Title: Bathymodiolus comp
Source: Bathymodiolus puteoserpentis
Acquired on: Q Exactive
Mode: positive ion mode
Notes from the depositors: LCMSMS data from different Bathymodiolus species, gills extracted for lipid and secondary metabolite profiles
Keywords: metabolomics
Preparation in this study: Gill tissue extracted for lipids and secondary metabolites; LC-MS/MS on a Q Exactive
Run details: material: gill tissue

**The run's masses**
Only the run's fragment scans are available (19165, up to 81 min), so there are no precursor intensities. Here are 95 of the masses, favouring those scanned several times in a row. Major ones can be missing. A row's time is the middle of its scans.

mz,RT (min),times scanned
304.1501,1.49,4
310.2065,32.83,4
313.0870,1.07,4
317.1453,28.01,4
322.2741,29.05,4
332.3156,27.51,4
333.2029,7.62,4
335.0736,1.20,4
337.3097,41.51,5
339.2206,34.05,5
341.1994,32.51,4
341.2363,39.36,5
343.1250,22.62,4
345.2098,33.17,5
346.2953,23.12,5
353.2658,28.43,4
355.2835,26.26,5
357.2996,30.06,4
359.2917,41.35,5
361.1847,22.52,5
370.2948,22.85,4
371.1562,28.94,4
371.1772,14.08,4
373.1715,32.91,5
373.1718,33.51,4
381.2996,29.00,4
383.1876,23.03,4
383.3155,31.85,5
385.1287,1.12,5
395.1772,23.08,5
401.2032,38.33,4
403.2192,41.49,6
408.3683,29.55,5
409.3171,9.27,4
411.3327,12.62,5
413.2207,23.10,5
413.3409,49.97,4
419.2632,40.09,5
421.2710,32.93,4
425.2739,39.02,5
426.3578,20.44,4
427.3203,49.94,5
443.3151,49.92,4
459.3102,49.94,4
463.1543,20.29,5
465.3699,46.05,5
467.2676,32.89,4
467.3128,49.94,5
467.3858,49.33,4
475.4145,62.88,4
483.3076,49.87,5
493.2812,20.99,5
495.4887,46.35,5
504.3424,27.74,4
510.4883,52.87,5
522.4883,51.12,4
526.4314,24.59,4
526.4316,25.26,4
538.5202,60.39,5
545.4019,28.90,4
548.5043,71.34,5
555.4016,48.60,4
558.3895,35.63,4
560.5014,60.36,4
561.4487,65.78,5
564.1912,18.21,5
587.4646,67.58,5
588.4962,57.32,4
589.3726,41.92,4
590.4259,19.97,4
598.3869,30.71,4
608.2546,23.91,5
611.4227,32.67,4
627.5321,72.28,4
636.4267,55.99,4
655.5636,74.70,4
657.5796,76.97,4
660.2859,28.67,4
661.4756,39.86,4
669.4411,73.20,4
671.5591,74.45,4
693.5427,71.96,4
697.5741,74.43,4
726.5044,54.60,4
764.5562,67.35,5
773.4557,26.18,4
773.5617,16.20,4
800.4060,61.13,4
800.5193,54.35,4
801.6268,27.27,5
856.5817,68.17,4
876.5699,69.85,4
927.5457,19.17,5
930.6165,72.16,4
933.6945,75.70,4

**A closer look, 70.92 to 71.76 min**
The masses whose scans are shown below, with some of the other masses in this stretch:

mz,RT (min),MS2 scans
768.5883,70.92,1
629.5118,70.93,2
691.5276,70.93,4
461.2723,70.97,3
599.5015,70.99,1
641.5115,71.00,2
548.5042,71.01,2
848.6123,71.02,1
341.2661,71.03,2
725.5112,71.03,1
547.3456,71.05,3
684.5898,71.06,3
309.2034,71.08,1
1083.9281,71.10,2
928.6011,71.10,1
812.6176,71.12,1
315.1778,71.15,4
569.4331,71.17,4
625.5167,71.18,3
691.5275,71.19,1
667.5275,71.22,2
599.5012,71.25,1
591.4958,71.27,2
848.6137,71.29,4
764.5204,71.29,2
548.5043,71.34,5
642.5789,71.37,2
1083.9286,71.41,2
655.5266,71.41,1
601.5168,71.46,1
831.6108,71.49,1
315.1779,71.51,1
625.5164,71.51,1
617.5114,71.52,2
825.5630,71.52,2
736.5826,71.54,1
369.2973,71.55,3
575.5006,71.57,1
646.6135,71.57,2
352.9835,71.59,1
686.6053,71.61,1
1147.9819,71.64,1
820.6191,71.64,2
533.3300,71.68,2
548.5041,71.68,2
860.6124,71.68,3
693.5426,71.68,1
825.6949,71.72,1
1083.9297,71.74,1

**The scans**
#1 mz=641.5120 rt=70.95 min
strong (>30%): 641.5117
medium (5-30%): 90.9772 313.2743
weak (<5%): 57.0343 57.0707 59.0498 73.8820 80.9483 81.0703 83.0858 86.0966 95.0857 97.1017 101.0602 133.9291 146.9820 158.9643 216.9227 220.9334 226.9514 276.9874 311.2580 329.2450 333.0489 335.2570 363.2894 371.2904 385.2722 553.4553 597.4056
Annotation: Low-mass fragments fit 101.0602 C5H9O2+, 97.1017 C7H13+, 95.0857 C7H11+, 86.0966 C5H12N+, 83.0858 C6H11+, 81.0703 C6H9+, 59.0498 C3H7O+.

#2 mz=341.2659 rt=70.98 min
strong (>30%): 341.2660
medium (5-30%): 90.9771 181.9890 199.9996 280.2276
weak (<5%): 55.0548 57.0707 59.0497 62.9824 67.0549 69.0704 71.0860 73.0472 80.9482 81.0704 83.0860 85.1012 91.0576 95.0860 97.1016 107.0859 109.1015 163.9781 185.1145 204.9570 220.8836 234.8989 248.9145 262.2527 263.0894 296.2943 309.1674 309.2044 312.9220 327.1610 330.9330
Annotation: Low-mass fragments fit 95.0860 C7H11+, 83.0860 C6H11+, 71.0860 C5H11+, 69.0704 C5H9+, 67.0549 C5H7+, 59.0497 C3H7O+, 55.0548 C4H7+.

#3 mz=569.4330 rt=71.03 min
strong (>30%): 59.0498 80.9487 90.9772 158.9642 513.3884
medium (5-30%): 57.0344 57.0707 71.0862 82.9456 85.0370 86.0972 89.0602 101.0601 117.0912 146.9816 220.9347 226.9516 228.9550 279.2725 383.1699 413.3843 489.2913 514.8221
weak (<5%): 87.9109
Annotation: Low-mass fragments fit 117.0912 C6H13O2+, 101.0601 C5H9O2+, 89.0602 C4H9O2+, 86.0972 C5H12N+, 71.0862 C5H11+, 59.0498 C3H7O+.

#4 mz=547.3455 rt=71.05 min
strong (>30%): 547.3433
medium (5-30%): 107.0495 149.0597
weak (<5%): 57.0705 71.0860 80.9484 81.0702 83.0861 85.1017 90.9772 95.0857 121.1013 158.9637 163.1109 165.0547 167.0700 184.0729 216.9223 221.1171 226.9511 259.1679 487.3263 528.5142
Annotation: Low-mass fragments fit 121.1013 C9H13+, 107.0495 C7H7O+, 95.0857 C7H11+, 85.1017 C6H13+, 81.0702 C6H9+, 71.0860 C5H11+, 57.0705 C4H9+.

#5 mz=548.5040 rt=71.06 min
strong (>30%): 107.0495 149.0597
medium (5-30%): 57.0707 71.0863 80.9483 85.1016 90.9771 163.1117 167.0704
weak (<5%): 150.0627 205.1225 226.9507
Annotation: [M+NH4]+ of C35H62O3; probably Irganox 1076, CCCCCCCCCCCCCCCCCCOC(=O)CCc1cc(C(C)(C)C)c(O)c(C(C)(C)C)c1 or a near isomer. Estimated probability 0.83. Class: Fatty Acyls.
Annotated peaks:
  167.0704: C9H11O3+
  163.1117: C11H15O+
  149.0597: C9H9O2+
  107.0495: C7H7O+
  85.1016: C6H13+
  71.0863: C5H11+
  57.0707: C4H9+

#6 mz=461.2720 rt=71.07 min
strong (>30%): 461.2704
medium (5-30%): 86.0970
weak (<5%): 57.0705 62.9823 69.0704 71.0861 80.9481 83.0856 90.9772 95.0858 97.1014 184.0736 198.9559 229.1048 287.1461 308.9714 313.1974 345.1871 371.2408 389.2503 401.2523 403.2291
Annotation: Precursor loses C2H4O2 to 401.2523. Low-mass fragments fit 97.1014 C7H13+, 95.0858 C7H11+, 86.0970 C5H12N+, 83.0856 C6H11+, 71.0861 C5H11+, 69.0704 C5H9+, 57.0705 C4H9+.

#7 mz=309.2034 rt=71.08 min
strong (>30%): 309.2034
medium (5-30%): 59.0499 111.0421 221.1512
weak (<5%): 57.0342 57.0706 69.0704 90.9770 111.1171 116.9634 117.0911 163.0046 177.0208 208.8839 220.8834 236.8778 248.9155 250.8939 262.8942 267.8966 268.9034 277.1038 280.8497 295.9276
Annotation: Best ion formula, uncertain: C16H30NaO4+. The call may need more than this one scan. Estimated probability 0.62.
Annotated peaks:
  309.2034: precursor
  221.1512: C12H22NaO2+ (C4H8O2 lost)
  117.0911: C6H13O2+ (C10H17NaO2 lost)
  111.1171: C8H15+ (C8H15NaO4 lost)
  111.0421: C4H8NaO2+ (C12H22O2 lost)
  69.0704: C5H9+
  59.0499: C3H7O+
  57.0706: C4H9+
  57.0342: C3H5O+

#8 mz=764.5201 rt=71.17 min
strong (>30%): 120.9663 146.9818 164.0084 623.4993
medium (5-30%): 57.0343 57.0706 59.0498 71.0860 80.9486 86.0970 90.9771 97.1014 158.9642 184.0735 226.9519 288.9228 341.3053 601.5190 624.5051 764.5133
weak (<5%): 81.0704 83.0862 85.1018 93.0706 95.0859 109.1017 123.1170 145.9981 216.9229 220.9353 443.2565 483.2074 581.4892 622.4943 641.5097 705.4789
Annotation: Best ion formula, uncertain: C41H76NNaO8P+.

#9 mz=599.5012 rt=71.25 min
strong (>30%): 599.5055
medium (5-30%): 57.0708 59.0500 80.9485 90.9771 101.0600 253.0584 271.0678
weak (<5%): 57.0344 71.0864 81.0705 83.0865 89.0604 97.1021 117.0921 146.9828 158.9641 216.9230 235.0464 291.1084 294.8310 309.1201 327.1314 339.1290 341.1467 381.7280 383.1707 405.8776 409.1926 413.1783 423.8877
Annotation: Low-mass fragments fit 101.0600 C5H9O2+, 89.0604 C4H9O2+, 81.0705 C6H9+.

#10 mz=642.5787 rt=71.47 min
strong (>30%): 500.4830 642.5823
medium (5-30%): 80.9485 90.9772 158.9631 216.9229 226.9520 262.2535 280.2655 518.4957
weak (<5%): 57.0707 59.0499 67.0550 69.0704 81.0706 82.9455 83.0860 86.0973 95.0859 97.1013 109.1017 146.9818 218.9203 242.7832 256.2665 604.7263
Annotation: Low-mass fragments fit 95.0859 C7H11+, 83.0860 C6H11+, 69.0704 C5H9+, 67.0550 C5H7+.

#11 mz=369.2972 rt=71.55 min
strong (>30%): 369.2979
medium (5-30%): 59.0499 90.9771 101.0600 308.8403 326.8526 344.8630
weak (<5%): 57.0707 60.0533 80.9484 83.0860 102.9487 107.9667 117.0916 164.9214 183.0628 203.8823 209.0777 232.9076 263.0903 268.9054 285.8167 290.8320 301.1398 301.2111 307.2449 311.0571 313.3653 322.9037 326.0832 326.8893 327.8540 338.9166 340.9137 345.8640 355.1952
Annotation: Low-mass fragments fit 117.0916 C6H13O2+, 101.0600 C5H9O2+, 83.0860 C6H11+.

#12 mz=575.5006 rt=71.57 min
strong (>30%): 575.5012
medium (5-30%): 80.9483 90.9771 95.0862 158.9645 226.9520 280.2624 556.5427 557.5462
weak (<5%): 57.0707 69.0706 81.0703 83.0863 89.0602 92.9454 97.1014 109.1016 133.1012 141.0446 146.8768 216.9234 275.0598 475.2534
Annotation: Low-mass fragments fit 141.0446 C9H5N2+, 133.1012 C10H13+, 109.1016 C8H13+, 97.1014 C7H13+, 95.0862 C7H11+, 89.0602 C4H9O2+, 83.0863 C6H11+, 81.0703 C6H9+, 69.0706 C5H9+.

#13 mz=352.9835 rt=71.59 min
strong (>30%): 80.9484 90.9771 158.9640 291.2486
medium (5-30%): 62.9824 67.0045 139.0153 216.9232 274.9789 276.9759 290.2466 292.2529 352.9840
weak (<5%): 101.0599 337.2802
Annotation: Reads as inorganic or metal-containing ion. Estimated probability 0.80.

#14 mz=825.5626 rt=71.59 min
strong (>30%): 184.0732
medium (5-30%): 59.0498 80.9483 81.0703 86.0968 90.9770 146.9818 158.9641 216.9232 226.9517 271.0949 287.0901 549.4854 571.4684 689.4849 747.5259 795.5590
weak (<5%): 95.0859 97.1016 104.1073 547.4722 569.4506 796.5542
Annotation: Low-mass fragments fit 86.0968 C5H12N+, 81.0703 C6H9+, 59.0498 C3H7O+.

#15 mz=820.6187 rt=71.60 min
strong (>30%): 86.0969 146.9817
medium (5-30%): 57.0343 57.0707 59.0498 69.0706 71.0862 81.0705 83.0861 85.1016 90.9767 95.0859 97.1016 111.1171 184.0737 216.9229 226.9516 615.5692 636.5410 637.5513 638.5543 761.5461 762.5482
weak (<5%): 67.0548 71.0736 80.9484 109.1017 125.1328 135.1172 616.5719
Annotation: Tentatively the lipid PC O-38:3 (C46H88NO7P, [M+Na]+). Estimated probability 0.55.
Annotated peaks:
  761.5461: C43H79NaO7P+ (C3H9N lost)
  615.5692: C39H76NaO3+
  146.9817: C2H5NaO4P+
  111.1171: C8H15+
  109.1017: C8H13+
  97.1016: C7H13+
  95.0859: C7H11+
  86.0969: C5H12N+
  85.1016: C6H13+
  83.0861: C6H11+
  81.0705: C6H9+
  71.0862: C5H11+
  69.0706: C5H9+
  67.0548: C5H7+
  59.0498: C3H7O+
  57.0707: C4H9+
  57.0343: C3H5O+

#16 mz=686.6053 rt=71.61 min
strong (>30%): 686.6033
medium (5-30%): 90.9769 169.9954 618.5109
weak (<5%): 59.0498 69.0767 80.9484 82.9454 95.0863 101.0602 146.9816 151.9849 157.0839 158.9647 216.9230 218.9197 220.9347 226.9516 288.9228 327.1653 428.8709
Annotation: Reads as inorganic or metal-containing ion. Estimated probability 0.80.

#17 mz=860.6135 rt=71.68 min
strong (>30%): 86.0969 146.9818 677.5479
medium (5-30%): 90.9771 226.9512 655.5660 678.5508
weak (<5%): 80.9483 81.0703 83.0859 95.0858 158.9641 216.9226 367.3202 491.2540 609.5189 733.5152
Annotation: Best ion formula, uncertain: C48H88NNaO8P+. Estimated probability 0.61.
Annotated peaks:
  733.5152: C41H75NaO7P+ (C7H13NO lost)
  146.9818: C2H5NaO4P+
  86.0969: C5H12N+
  81.0703: C6H9+

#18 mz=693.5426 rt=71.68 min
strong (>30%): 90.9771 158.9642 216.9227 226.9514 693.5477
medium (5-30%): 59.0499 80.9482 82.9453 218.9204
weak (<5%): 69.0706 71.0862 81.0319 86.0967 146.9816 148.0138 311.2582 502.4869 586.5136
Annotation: Reads as inorganic or metal-containing ion. Estimated probability 0.80.

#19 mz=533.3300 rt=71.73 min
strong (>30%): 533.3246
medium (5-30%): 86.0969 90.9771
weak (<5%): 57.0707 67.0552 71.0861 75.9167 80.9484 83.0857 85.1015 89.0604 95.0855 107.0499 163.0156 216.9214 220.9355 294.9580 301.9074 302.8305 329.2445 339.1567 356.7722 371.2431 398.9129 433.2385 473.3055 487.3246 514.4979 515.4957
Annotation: Low-mass fragments fit 107.0499 C7H7O+, 95.0855 C7H11+, 89.0604 C4H9O2+, 86.0969 C5H12N+, 85.1015 C6H13+, 83.0857 C6H11+, 71.0861 C5H11+. Possible markers: 86.0969 (leucine or isoleucine immonium).

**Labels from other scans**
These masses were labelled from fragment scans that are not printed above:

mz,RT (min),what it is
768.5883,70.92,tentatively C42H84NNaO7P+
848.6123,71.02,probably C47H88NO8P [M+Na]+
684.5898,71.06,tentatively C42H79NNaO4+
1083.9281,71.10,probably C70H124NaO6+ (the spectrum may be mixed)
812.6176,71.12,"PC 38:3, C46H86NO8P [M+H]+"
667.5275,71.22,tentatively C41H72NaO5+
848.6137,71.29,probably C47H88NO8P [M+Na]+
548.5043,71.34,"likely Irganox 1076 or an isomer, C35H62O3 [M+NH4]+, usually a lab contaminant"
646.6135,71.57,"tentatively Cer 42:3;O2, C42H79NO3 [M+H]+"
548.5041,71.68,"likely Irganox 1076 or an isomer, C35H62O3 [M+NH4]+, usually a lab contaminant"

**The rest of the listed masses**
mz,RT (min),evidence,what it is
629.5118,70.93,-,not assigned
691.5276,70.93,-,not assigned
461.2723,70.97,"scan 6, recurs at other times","not assigned (perhaps background, or a peak's tail)"
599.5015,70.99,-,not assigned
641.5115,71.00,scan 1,not assigned
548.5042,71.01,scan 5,"likely Irganox 1076 or an isomer, C35H62O3 [M+NH4]+, usually a lab contaminant"
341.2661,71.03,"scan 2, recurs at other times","not assigned (perhaps background, or a peak's tail)"
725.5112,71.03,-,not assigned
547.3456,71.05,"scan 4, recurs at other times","not assigned (perhaps background, or a peak's tail)"
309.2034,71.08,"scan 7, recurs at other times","tentatively C16H30NaO4+ (perhaps background, or a peak's tail)"
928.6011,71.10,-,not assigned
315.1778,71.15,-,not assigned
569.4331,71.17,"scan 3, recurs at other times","not assigned (perhaps background, or a peak's tail)"
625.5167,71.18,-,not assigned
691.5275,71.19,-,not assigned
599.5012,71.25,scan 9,not assigned
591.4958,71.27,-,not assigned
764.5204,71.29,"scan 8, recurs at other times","tentatively C41H76NNaO8P+ (perhaps background, or a peak's tail)"
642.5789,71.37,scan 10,not assigned
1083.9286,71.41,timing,"probably [2M+Na]+ of the molecule that gives 548.5043 (likely Irganox 1076 or an isomer), usually a lab contaminant"
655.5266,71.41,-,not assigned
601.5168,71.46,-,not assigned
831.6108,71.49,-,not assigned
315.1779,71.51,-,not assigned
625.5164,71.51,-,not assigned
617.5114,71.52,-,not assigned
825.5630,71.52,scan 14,not assigned
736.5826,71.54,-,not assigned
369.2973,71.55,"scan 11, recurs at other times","not assigned (perhaps background, or a peak's tail)"
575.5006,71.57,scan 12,not assigned
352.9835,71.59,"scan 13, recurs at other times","probably an inorganic or metal-containing ion (perhaps background, or a peak's tail)"
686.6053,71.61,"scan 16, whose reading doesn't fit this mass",not assigned
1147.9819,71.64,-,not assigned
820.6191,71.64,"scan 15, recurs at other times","tentatively PC O-38:3, C46H88NO7P [M+Na]+ (perhaps background, or a peak's tail)"
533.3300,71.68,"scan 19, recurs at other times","not assigned (perhaps background, or a peak's tail)"
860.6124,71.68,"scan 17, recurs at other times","tentatively C48H88NNaO8P+ (perhaps background, or a peak's tail)"
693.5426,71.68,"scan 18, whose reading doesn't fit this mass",not assigned
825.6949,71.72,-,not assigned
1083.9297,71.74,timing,"probably [2M+Na]+ of the molecule that gives 548.5041 (likely Irganox 1076 or an isomer), usually a lab contaminant"

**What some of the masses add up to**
- At 71.34 min, 2 masses probably come from one molecule, likely Irganox 1076 or an isomer (C35H62O3), usually a lab contaminant: 548.5043 [M+NH4]+ and 1083.9286 [2M+Na]+.
- At 71.68 min, 2 masses probably come from one molecule, likely Irganox 1076 or an isomer (C35H62O3), usually a lab contaminant: 548.5041 [M+NH4]+ and 1083.9297 [2M+Na]+.